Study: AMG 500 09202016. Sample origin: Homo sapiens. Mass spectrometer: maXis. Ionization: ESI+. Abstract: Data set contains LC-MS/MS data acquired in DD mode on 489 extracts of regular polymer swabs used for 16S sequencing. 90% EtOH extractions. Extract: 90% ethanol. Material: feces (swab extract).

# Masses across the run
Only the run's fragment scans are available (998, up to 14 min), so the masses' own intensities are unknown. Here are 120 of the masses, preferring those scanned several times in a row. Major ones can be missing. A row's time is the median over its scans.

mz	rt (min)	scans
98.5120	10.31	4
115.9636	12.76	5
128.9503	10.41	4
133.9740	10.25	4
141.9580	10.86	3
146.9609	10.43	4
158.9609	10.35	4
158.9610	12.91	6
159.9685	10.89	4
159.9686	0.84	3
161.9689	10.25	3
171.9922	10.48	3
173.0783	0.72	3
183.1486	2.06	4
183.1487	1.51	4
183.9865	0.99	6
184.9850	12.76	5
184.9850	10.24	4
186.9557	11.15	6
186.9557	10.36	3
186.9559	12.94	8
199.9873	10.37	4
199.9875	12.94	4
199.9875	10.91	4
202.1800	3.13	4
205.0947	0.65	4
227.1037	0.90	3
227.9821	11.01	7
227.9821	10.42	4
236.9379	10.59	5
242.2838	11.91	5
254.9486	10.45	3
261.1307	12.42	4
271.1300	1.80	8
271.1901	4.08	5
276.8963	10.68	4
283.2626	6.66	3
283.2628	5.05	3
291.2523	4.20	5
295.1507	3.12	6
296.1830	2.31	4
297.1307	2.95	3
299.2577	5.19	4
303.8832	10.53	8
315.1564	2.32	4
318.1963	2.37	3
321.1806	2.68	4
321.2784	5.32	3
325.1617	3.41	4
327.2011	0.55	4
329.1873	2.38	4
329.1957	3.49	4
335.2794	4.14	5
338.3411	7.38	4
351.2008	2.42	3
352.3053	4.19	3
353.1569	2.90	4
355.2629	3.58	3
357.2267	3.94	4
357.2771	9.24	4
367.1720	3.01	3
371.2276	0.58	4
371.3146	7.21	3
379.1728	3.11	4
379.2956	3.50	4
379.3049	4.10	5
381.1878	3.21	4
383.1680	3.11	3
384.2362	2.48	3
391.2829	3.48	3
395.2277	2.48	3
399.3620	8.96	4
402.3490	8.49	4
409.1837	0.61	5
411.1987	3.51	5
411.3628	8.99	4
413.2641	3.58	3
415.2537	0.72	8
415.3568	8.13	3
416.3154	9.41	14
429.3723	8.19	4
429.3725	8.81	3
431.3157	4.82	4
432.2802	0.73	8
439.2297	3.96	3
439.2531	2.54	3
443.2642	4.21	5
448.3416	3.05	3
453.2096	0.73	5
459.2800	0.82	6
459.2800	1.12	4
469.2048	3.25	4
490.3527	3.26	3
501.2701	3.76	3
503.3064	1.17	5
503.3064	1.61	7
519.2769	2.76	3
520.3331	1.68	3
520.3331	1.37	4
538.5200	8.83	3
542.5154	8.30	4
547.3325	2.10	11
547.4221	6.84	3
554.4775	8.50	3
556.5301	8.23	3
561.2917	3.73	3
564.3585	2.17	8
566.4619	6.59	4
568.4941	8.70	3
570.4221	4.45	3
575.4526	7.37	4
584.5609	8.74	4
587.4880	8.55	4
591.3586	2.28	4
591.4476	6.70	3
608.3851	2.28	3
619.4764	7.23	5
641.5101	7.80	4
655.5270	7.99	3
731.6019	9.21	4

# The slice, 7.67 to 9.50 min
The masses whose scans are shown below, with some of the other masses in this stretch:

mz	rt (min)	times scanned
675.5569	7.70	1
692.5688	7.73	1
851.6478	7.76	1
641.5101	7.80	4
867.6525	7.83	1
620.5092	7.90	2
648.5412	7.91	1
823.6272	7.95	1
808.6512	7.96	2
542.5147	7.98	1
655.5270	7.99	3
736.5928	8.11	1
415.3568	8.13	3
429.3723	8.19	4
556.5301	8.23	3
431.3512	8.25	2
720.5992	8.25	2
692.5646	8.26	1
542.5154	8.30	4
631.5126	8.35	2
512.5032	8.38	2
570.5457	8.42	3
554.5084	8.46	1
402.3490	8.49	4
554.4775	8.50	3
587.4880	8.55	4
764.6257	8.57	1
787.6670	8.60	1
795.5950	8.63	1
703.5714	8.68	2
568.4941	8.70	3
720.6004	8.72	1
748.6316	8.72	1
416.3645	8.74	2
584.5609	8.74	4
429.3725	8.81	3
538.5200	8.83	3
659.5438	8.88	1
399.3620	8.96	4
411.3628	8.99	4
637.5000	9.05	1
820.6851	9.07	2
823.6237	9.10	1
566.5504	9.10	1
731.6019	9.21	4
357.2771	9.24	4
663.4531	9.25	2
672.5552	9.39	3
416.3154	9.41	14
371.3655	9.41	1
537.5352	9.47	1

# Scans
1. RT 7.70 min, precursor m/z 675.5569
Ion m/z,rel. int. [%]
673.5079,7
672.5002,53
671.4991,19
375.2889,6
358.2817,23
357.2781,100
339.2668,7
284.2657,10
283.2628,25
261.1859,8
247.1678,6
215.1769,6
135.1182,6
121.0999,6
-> Tentative composition C42H75O6+.
Annotated peaks: 121.0999 C9H13+; 247.1678 C16H23O2+; 261.1859 C17H25O2+; 283.2628 C18H35O2+; 339.2668 C24H35O+; 357.2781 C24H37O2+; 375.2889 C24H39O3+
Possible structures for C42H74O6 [M+H]+ (probability): CCCCCCC(O)CCCCCCCCCCC(=O)OC1CCC2(C)C(CCC3C2CC(O)C2(C)C(C(C)CCC(=O)O)CCC32)C1 (in silico): 0.07; CCCCCCC(O)CCCCCCCCCCC(=O)OC1CCC2(C)C(C1)CC(O)C1C2CCC2(C)C(C(C)CCC(=O)O)CCC12 (in silico): 0.06; none of these: 0.87

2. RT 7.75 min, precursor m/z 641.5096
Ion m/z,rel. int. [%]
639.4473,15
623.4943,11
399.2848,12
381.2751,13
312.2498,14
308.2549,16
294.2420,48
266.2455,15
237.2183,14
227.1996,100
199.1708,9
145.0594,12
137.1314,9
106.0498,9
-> [M+H]+ of C36H68N2O7; a weak lead is CCCCCCCCCCCCCCCCCCC(=O)OC(CCCCC)CCCCCC(=O)NCC(=O)NC(CO)C(=O)O or something close to it. Class: Carboxylic acids and derivatives.
Annotated peaks: 106.0498 C3H8NO3+; 137.1314 C10H17+; 227.1996 C14H27O2+; 294.2420 C18H32NO2+; 381.2751 C21H37N2O4+; 399.2848 C21H39N2O5+; 623.4943 C36H67N2O6+ (H2O lost)

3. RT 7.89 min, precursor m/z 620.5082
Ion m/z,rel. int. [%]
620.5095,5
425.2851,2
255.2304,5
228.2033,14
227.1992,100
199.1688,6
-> [M+NH4]+ of C34H66O8; a weak lead is CCCCCCCCCCCC(=O)OCCOCCOCCOCCOCCOC(=O)CCCCCCCCCCC or something close to it. Class: Fatty Acyls.
Annotated peaks: 199.1688 C12H23O2+; 227.1992 C14H27O2+; 255.2304 C16H31O2+; 620.5095 C34H70NO8+ precursor

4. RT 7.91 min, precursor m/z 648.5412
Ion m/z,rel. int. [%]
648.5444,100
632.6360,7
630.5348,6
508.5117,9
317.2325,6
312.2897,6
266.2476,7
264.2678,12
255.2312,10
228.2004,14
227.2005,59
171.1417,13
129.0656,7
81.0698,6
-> Fragments with one fitting formula: 129.0656 C5H9N2O2+, 81.0698 C6H9+.

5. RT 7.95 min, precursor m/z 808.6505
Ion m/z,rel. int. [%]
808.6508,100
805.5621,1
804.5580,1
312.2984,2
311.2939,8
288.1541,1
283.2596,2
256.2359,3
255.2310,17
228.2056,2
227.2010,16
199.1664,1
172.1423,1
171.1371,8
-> Tentative composition C44H90NO11+. This spectrum alone may not be enough to confirm it.
Annotated peaks: 171.1371 C10H19O2+; 227.2010 C14H27O2+; 255.2310 C16H31O2+; 311.2939 C20H39O2+; 808.6508 C44H90NO11+ precursor

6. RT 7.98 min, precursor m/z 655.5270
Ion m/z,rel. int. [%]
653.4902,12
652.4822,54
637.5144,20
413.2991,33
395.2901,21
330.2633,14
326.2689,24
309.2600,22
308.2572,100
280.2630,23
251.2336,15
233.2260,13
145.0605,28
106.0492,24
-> Likely formula C37H70N2O7 ([M+H]+, ion C37H71N2O7+). Class: Carboxylic acids and derivatives.
Annotated peaks: 106.0492 C3H8NO3+; 145.0605 C5H9N2O3+; 233.2260 C17H29+; 280.2630 C18H34NO+; 308.2572 C19H34NO2+; 326.2689 C19H36NO3+; 330.2633 C18H36NO4+; 395.2901 C22H39N2O4+; 413.2991 C22H41N2O5+; 637.5144 C37H69N2O6+ (H2O lost)
Possible structures for C37H70N2O7 [M+H]+ (probability): CC(C)CCCCCCCCCCCC(=O)OC(CCCCCCCCCCCC(C)C)CC(=O)NCC(=O)NC(CO)C(=O)O: 0.45; NAGlySer 15:0/17:0, CCCCCCCCCCCCCCC(=O)OC(CCCCCCCC)CCCCCCCC(=O)NCC(=O)NC(CO)C(=O)O: 0.07; none of these: 0.48

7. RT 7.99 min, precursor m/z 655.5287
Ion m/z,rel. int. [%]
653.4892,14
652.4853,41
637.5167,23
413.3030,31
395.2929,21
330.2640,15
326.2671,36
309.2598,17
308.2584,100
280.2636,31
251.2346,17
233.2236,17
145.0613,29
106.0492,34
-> Likely formula C37H70N2O7 ([M+H]+, ion C37H71N2O7+).
Annotated peaks: 106.0492 C3H8NO3+; 145.0613 C5H9N2O3+; 280.2636 C18H34NO+; 308.2584 C19H34NO2+; 326.2671 C19H36NO3+; 330.2640 C18H36NO4+; 413.3030 C22H41N2O5+; 637.5167 C37H69N2O6+ (H2O lost)
Possible structures for C37H70N2O7 [M+H]+ (probability): CC(C)CCCCCCCCCCCC(=O)OC(CCCCCCCCCCCC(C)C)CC(=O)NCC(=O)NC(CO)C(=O)O: 0.45; NAGlySer 15:0/17:0, CCCCCCCCCCCCCCC(=O)OC(CCCCCCCC)CCCCCCCC(=O)NCC(=O)NC(CO)C(=O)O: 0.07; none of these: 0.48

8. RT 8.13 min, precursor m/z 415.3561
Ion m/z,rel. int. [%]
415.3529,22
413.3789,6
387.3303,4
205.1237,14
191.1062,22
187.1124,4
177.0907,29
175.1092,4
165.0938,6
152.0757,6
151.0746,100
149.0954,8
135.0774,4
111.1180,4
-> Tentative composition C28H47O2+. Class: Prenol lipids.
Annotated peaks: 149.0954 C10H13O+; 151.0746 C9H11O2+; 177.0907 C11H13O2+; 187.1124 C13H15O+; 191.1062 C12H15O2+; 415.3529 C28H47O2+ precursor
Possible structures for C28H46O2 [M+H]+ (probability): CC(C)=CCCC(C)CCCC(C)CCCC1(C)CCc2cc(O)c(C)c(C)c2O1: 0.22; CC(C)=CCCC(C)CCCC(C)CCCC1(C)CCc2c(C)c(O)cc(C)c2O1: 0.13; none of these: 0.65

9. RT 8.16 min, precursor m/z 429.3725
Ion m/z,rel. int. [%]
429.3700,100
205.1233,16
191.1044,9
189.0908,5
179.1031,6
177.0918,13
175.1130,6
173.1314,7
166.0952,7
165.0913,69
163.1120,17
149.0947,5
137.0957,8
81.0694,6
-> Ion formula C29H49O2+; adduct and structure open.
Annotated peaks: 81.0694 C6H9+; 137.0957 C9H13O+; 163.1120 C11H15O+; 165.0913 C10H13O2+; 173.1314 C13H17+; 177.0918 C11H13O2+; 189.0908 C12H13O2+; 205.1233 C13H17O2+; 429.3700 C29H49O2+ precursor
Possible structures for C29H48O2 [M+H]+ (probability): Cc1c(C)c2c(c(C)c1O)CCC(C)(C=CCC(C)CCCC(C)CCCC(C)C)O2: 0.26; none of these: 0.74

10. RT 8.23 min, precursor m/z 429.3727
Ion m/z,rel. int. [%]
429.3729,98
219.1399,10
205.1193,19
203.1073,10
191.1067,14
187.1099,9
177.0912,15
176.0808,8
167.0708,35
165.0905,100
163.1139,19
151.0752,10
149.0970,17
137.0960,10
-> Ion formula C29H49O2+; adduct and structure open.
Annotated peaks: 137.0960 C9H13O+; 151.0752 C9H11O2+; 165.0905 C10H13O2+; 177.0912 C11H13O2+; 191.1067 C12H15O2+; 203.1073 C13H15O2+; 429.3729 C29H49O2+ precursor

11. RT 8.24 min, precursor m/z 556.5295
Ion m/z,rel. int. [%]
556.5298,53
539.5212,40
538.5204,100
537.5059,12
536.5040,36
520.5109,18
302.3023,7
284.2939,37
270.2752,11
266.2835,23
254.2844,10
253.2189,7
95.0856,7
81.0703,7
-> Probably Cer 34:0;O3, C34H69NO4, as [M+H]+.
Annotated peaks: 81.0703 C6H9+; 95.0856 C7H11+; 254.2844 C17H36N+; 266.2835 C18H36N+; 284.2939 C18H38NO+; 520.5109 C34H66NO2+ (2 H2O lost); 538.5204 C34H68NO3+ (H2O lost); 556.5298 C34H70NO4+ precursor

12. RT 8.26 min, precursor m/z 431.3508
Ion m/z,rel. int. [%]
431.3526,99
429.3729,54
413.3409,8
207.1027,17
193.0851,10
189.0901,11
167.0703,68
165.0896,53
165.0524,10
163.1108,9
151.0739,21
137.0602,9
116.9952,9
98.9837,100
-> Tentative composition C28H47O3+. This scan alone may not settle the call.

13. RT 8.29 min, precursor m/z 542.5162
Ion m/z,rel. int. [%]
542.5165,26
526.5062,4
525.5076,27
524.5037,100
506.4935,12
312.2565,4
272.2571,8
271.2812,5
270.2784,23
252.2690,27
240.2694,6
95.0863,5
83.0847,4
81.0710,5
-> Likely formula C33H67NO4 ([M+H]+, ion C33H68NO4+). Class: Sphingolipids.
Annotated peaks: 83.0847 C6H11+; 95.0863 C7H11+; 240.2694 C16H34N+; 252.2690 C17H34N+; 270.2784 C17H36NO+; 272.2571 C16H34NO2+; 506.4935 C33H64NO2+ (2 H2O lost); 524.5037 C33H66NO3+ (H2O lost); 542.5165 C33H68NO4+ precursor

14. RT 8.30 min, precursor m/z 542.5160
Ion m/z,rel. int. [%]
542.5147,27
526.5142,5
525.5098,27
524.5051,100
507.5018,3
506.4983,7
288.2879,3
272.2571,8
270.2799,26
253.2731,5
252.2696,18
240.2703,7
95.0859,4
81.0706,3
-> Likely formula C33H67NO4 ([M+H]+, ion C33H68NO4+). Class: Sphingolipids.
Annotated peaks: 252.2696 C17H34N+; 270.2799 C17H36NO+; 272.2571 C16H34NO2+; 524.5051 C33H66NO3+ (H2O lost); 542.5147 C33H68NO4+ precursor

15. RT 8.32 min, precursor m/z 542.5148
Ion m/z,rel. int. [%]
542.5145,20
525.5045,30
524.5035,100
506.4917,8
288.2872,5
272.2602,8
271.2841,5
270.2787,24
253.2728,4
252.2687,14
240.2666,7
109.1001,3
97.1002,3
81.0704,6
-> Likely formula C33H67NO4 ([M+H]+, ion C33H68NO4+). Class: Sphingolipids.
Annotated peaks: 81.0704 C6H9+; 240.2666 C16H34N+; 252.2687 C17H34N+; 270.2787 C17H36NO+; 506.4917 C33H64NO2+ (2 H2O lost); 524.5035 C33H66NO3+ (H2O lost); 542.5145 C33H68NO4+ precursor

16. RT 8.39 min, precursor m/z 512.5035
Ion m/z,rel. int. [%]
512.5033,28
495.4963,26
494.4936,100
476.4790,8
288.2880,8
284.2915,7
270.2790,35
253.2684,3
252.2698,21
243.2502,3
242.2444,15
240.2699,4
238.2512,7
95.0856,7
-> Likely formula C32H65NO3 ([M+H]+, ion C32H66NO3+). Class: Sphingolipids.
Annotated peaks: 95.0856 C7H11+; 238.2512 C16H32N+; 252.2698 C17H34N+; 270.2790 C17H36NO+; 288.2880 C17H38NO2+; 476.4790 C32H62NO+ (2 H2O lost); 494.4936 C32H64NO2+ (H2O lost); 512.5033 C32H66NO3+ precursor

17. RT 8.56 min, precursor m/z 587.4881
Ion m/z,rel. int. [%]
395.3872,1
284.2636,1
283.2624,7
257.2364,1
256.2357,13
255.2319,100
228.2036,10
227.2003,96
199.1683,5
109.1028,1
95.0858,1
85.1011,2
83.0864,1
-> Tentative composition C34H67O7+.
Annotated peaks: 199.1683 C12H23O2+; 227.2003 C14H27O2+; 255.2319 C16H31O2+; 283.2624 C18H35O2+

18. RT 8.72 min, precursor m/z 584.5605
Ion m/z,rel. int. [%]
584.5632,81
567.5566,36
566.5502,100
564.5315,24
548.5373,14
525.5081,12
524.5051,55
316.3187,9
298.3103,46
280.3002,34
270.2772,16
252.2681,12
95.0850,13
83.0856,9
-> [M+H]+ of Cer 36:0;O3, C36H73NO4.
Annotated peaks: 83.0856 C6H11+; 95.0850 C7H11+; 252.2681 C17H34N+; 270.2772 C17H36NO+; 280.3002 C19H38N+; 298.3103 C19H40NO+; 316.3187 C19H42NO2+; 524.5051 C33H66NO3+ (C3H8O lost); 548.5373 C36H70NO2+ (2 H2O lost); 566.5502 C36H72NO3+ (H2O lost); 584.5632 C36H74NO4+ precursor

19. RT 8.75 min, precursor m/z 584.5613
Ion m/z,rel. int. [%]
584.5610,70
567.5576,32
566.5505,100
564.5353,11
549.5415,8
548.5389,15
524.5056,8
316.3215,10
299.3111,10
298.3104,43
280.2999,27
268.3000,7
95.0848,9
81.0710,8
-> Likely formula C36H73NO4 ([M+H]+, ion C36H74NO4+).
Annotated peaks: 95.0848 C7H11+; 268.3000 C18H38N+; 280.2999 C19H38N+; 298.3104 C19H40NO+; 316.3215 C19H42NO2+; 524.5056 C33H66NO3+ (C3H8O lost); 548.5389 C36H70NO2+ (2 H2O lost); 566.5505 C36H72NO3+ (H2O lost); 584.5610 C36H74NO4+ precursor

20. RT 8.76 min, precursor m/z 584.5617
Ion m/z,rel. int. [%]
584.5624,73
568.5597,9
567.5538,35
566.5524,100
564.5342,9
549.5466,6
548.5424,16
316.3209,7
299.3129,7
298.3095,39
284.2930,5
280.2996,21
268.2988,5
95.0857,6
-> Likely formula C36H73NO4 ([M+H]+, ion C36H74NO4+).
Annotated peaks: 95.0857 C7H11+; 268.2988 C18H38N+; 280.2996 C19H38N+; 284.2930 C18H38NO+; 298.3095 C19H40NO+; 316.3209 C19H42NO2+; 548.5424 C36H70NO2+ (2 H2O lost); 566.5524 C36H72NO3+ (H2O lost); 584.5624 C36H74NO4+ precursor

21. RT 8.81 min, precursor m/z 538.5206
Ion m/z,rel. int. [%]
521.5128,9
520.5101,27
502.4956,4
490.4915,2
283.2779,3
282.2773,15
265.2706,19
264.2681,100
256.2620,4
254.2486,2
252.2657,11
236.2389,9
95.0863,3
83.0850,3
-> Fragments are those of a ceramide. Mass fits Cer 18:1;O2/16:0, C34H67NO3, as [M+H]+.
Annotated peaks: 256.2620 C16H34NO+; 264.2681 C18H34N+; 282.2773 C18H36NO+; 502.4956 C34H64NO+ (2 H2O lost); 520.5101 C34H66NO2+ (H2O lost)

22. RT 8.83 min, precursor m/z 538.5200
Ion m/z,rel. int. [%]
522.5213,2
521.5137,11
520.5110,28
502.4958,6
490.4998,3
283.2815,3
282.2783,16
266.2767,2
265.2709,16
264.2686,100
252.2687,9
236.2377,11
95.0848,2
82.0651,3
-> Cer 18:1;O2/16:0, C34H67NO3, [M+H]+; ceramide by its class-specific fragments.
Annotated peaks: 236.2377 C16H30N+; 252.2687 C17H34N+; 264.2686 C18H34N+; 282.2783 C18H36NO+; 502.4958 C34H64NO+ (2 H2O lost); 520.5110 C34H66NO2+ (H2O lost)

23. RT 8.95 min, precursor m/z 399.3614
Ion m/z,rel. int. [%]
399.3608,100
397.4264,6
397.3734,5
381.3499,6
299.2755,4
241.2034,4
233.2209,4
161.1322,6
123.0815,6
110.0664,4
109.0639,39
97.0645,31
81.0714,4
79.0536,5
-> Likely formula C28H46O ([M+H]+, ion C28H47O+). Class: Steroids and steroid derivatives.
Annotated peaks: 79.0536 C6H7+; 97.0645 C6H9O+; 109.0639 C7H9O+; 161.1322 C12H17+; 381.3499 C28H45+ (H2O lost); 399.3608 C28H47O+ precursor
Possible structures for C28H46O [M+H]+ (probability): CCC(C)CCCC(C)C1CCC2C3CCC4=CC(=O)CCC4(C)C3CCC12C: 0.21; campest-4-en-3-one, CC(C)C(C)CCC(C)C1CCC2C3CCC4=CC(=O)CCC4(C)C3CCC12C: 0.15; CCC(CCCC(C)C)C1CCC2C3CCC4=CC(=O)CCC4(C)C3CCC12C: 0.05; CC(C)CCCC(C)C1CCC2C3C(C)CC4=CC(=O)CCC4(C)C3CCC12C: 0.04; CCC(CCCC1CCC2C3CCC4=CC(=O)CCC4(C)C3CCC12C)C(C)C: 0.03; none of these: 0.52

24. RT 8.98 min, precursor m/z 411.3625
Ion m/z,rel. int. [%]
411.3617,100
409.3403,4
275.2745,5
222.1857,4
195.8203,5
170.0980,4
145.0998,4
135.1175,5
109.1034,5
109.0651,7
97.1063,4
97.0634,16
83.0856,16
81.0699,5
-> Tentative composition C29H47O+.

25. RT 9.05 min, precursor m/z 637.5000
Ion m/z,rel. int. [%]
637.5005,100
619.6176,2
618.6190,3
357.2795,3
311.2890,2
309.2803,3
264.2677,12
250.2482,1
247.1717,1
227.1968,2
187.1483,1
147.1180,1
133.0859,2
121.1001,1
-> Tentatively the lipid HexCer 27:0;O3 (C33H65NO9, [M+NH4]+).
Annotated peaks: 121.1001 C9H13+; 187.1483 C14H19+; 264.2677 C18H34N+; 309.2803 C20H37O2+; 637.5005 C33H69N2O9+ precursor

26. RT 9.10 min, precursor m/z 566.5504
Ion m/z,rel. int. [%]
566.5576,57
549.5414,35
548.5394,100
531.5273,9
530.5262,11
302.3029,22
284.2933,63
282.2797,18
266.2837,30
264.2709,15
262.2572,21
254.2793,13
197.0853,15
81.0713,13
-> Neutral losses: H2O to 548.5394, 2 H2O to 530.5262.

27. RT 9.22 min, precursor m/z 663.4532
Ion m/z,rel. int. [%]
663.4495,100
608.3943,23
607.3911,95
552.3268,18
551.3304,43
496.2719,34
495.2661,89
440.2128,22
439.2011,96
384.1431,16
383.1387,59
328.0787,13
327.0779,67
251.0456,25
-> Level 2: Tris(2,4-di-tert-butylphenyl)phosphate | C42H63O4P | [M+H]+ | CC(C)(C)c1ccc(OP(=O)(Oc2ccc(C(C)(C)C)cc2C(C)(C)C)Oc2ccc(C(C)(C)C)cc2C(C)(C)C)c(C(C)(C)C)c1.
Annotated peaks: 383.1387 C22H24O4P+; 439.2011 C26H32O4P+; 440.2128 C26H33O4P+•; 495.2661 C30H40O4P+; 551.3304 C34H48O4P+; 607.3911 C38H56O4P+ (C4H8 lost); 663.4495 C42H64O4P+ precursor

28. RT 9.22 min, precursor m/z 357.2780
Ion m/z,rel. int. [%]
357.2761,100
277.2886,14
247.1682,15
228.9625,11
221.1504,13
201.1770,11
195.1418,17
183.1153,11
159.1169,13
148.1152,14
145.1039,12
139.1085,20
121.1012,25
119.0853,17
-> Tentative composition C24H37O2+.

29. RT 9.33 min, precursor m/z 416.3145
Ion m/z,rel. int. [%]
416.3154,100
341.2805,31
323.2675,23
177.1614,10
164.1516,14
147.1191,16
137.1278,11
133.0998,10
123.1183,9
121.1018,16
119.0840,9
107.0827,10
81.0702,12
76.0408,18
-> Ion formula C26H42NO3+; adduct and structure open. This scan alone may not settle the call.

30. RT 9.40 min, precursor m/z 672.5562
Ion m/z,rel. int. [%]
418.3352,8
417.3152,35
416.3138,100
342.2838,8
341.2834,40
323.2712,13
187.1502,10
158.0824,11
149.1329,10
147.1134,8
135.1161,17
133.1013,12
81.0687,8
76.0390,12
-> Likely formula C42H73NO5 ([M+H]+, ion C42H74NO5+).
Annotated peaks: 76.0390 C2H6NO2+; 81.0687 C6H9+; 133.1013 C10H13+; 135.1161 C10H15+; 149.1329 C11H17+; 323.2712 C24H35+; 341.2834 C24H37O+; 416.3138 C26H42NO3+
Possible structures for C42H73NO5 [M+H]+ (probability): CCCCCCCCCCCCCCCC(=O)OC1CCC2(C)C(CCC3C2CCC2(C)C(C(C)CCC(=O)NCC(=O)O)CCC32)C1: 0.53; CCCCCCCCCCCCCCCC(=O)OC1CC2C(CCC3CCCCC32C)C2CCC(C(C)CCC(=O)NCC(=O)O)C12C (in silico): 0.03; none of these: 0.44

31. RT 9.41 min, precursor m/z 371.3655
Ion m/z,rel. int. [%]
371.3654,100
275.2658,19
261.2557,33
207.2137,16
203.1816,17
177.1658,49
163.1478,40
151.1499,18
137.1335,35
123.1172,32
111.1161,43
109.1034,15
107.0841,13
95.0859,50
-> Tentative composition C27H47+.

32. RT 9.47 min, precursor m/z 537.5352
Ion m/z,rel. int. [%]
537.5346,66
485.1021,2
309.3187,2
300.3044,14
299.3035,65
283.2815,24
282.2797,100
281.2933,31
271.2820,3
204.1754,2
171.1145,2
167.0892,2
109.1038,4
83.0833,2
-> [M+H]+ of C34H68N2O2; a weak lead is N-[2-(hexadecanoylamino)ethyl]hexadecanamide, CCCCCCCCCCCCCCCC(=O)NCCNC(=O)CCCCCCCCCCCCCCC or something close to it. This scan alone may not settle the call.
Annotated peaks: 281.2933 C18H37N2+; 282.2797 C18H36NO+; 299.3035 C18H39N2O+; 537.5346 C34H69N2O2+ precursor

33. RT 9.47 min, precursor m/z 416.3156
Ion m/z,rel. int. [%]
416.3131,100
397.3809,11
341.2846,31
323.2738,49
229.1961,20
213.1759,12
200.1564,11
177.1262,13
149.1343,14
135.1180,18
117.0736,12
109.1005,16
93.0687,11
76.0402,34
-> Ion formula C26H42NO3+; adduct and structure open. Class: Steroids and steroid derivatives.
Annotated peaks: 76.0402 C2H6NO2+; 93.0687 C7H9+; 109.1005 C8H13+; 177.1262 C12H17O+; 200.1564 C15H20+•; 229.1961 C17H25+; 323.2738 C24H35+ (C2H7NO3 lost); 341.2846 C24H37O+ (C2H5NO2 lost); 416.3131 C26H42NO3+ precursor

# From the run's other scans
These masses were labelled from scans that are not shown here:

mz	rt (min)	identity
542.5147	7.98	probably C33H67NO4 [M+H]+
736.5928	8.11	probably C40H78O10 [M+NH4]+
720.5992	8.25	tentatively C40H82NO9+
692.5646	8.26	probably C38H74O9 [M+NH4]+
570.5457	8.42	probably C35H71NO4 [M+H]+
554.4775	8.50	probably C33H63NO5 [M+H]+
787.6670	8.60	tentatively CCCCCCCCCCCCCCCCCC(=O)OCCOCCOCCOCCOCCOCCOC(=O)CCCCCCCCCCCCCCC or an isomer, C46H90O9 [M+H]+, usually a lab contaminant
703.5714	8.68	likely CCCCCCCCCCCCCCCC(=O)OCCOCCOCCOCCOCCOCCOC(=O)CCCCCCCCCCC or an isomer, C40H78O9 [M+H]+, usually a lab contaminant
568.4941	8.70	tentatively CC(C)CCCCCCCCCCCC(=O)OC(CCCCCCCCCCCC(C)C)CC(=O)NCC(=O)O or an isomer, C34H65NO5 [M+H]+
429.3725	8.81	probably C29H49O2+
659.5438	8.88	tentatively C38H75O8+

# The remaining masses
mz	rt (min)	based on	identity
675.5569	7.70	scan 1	tentatively C42H75O6+
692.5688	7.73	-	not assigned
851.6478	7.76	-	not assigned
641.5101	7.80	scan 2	tentatively CCCCCCCCCCCCCCCCCCC(=O)OC(CCCCC)CCCCCC(=O)NCC(=O)NC(CO)C(=O)O or an isomer, C36H68N2O7 [M+H]+
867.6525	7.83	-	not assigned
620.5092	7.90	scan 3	tentatively CCCCCCCCCCCC(=O)OCCOCCOCCOCCOCCOC(=O)CCCCCCCCCCC or an isomer, C34H66O8 [M+NH4]+, usually a lab contaminant
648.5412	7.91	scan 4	not assigned
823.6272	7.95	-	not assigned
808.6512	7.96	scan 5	tentatively C44H90NO11+
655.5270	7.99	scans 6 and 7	probably C37H70N2O7 [M+H]+
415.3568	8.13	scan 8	tentatively C28H47O2+
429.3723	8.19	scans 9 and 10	C29H49O2+
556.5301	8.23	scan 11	likely Cer 34:0;O3, C34H69NO4 [M+H]+
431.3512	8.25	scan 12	tentatively C28H47O3+
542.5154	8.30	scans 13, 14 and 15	probably C33H67NO4 [M+H]+
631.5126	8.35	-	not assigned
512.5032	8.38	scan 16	probably C32H65NO3 [M+H]+
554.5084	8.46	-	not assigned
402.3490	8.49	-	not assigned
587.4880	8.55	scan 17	tentatively C34H67O7+
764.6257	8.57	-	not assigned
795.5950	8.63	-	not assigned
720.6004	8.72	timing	probably [M+NH4]+ of the molecule that gives 703.5714 (C40H78O9), usually a lab contaminant
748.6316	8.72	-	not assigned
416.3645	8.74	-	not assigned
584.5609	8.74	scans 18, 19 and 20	Cer 36:0;O3, C36H73NO4 [M+H]+
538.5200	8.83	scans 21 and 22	Cer 18:1;O2/16:0, C34H67NO3 [M+H]+
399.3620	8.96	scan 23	probably C28H46O [M+H]+
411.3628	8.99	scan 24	tentatively C29H47O+
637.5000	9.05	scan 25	tentatively HexCer 27:0;O3, C33H65NO9 [M+NH4]+
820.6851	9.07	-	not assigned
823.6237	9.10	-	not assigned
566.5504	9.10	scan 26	not assigned
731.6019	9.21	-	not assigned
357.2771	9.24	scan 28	tentatively C24H37O2+
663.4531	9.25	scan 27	putatively Tris(2,4-di-tert-butylphenyl)phosphate, C42H63O4P [M+H]+, usually a lab contaminant
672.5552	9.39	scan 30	probably C42H73NO5 [M+H]+
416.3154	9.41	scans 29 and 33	probably C26H42NO3+
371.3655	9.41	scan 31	tentatively C27H47+
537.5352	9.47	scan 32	tentatively N-[2-(hexadecanoylamino)ethyl]hexadecanamide or an isomer, C34H68N2O2 [M+H]+, usually a lab contaminant

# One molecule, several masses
- At 8.68 min, 2 masses probably come from one molecule, likely CCCCCCCCCCCCCCCC(=O)OCCOCCOCCOCCOCCOCCOC(=O)CCCCCCCCCCC or an isomer (C40H78O9), usually a lab contaminant: 703.5714 [M+H]+ and 720.6004 [M+NH4]+.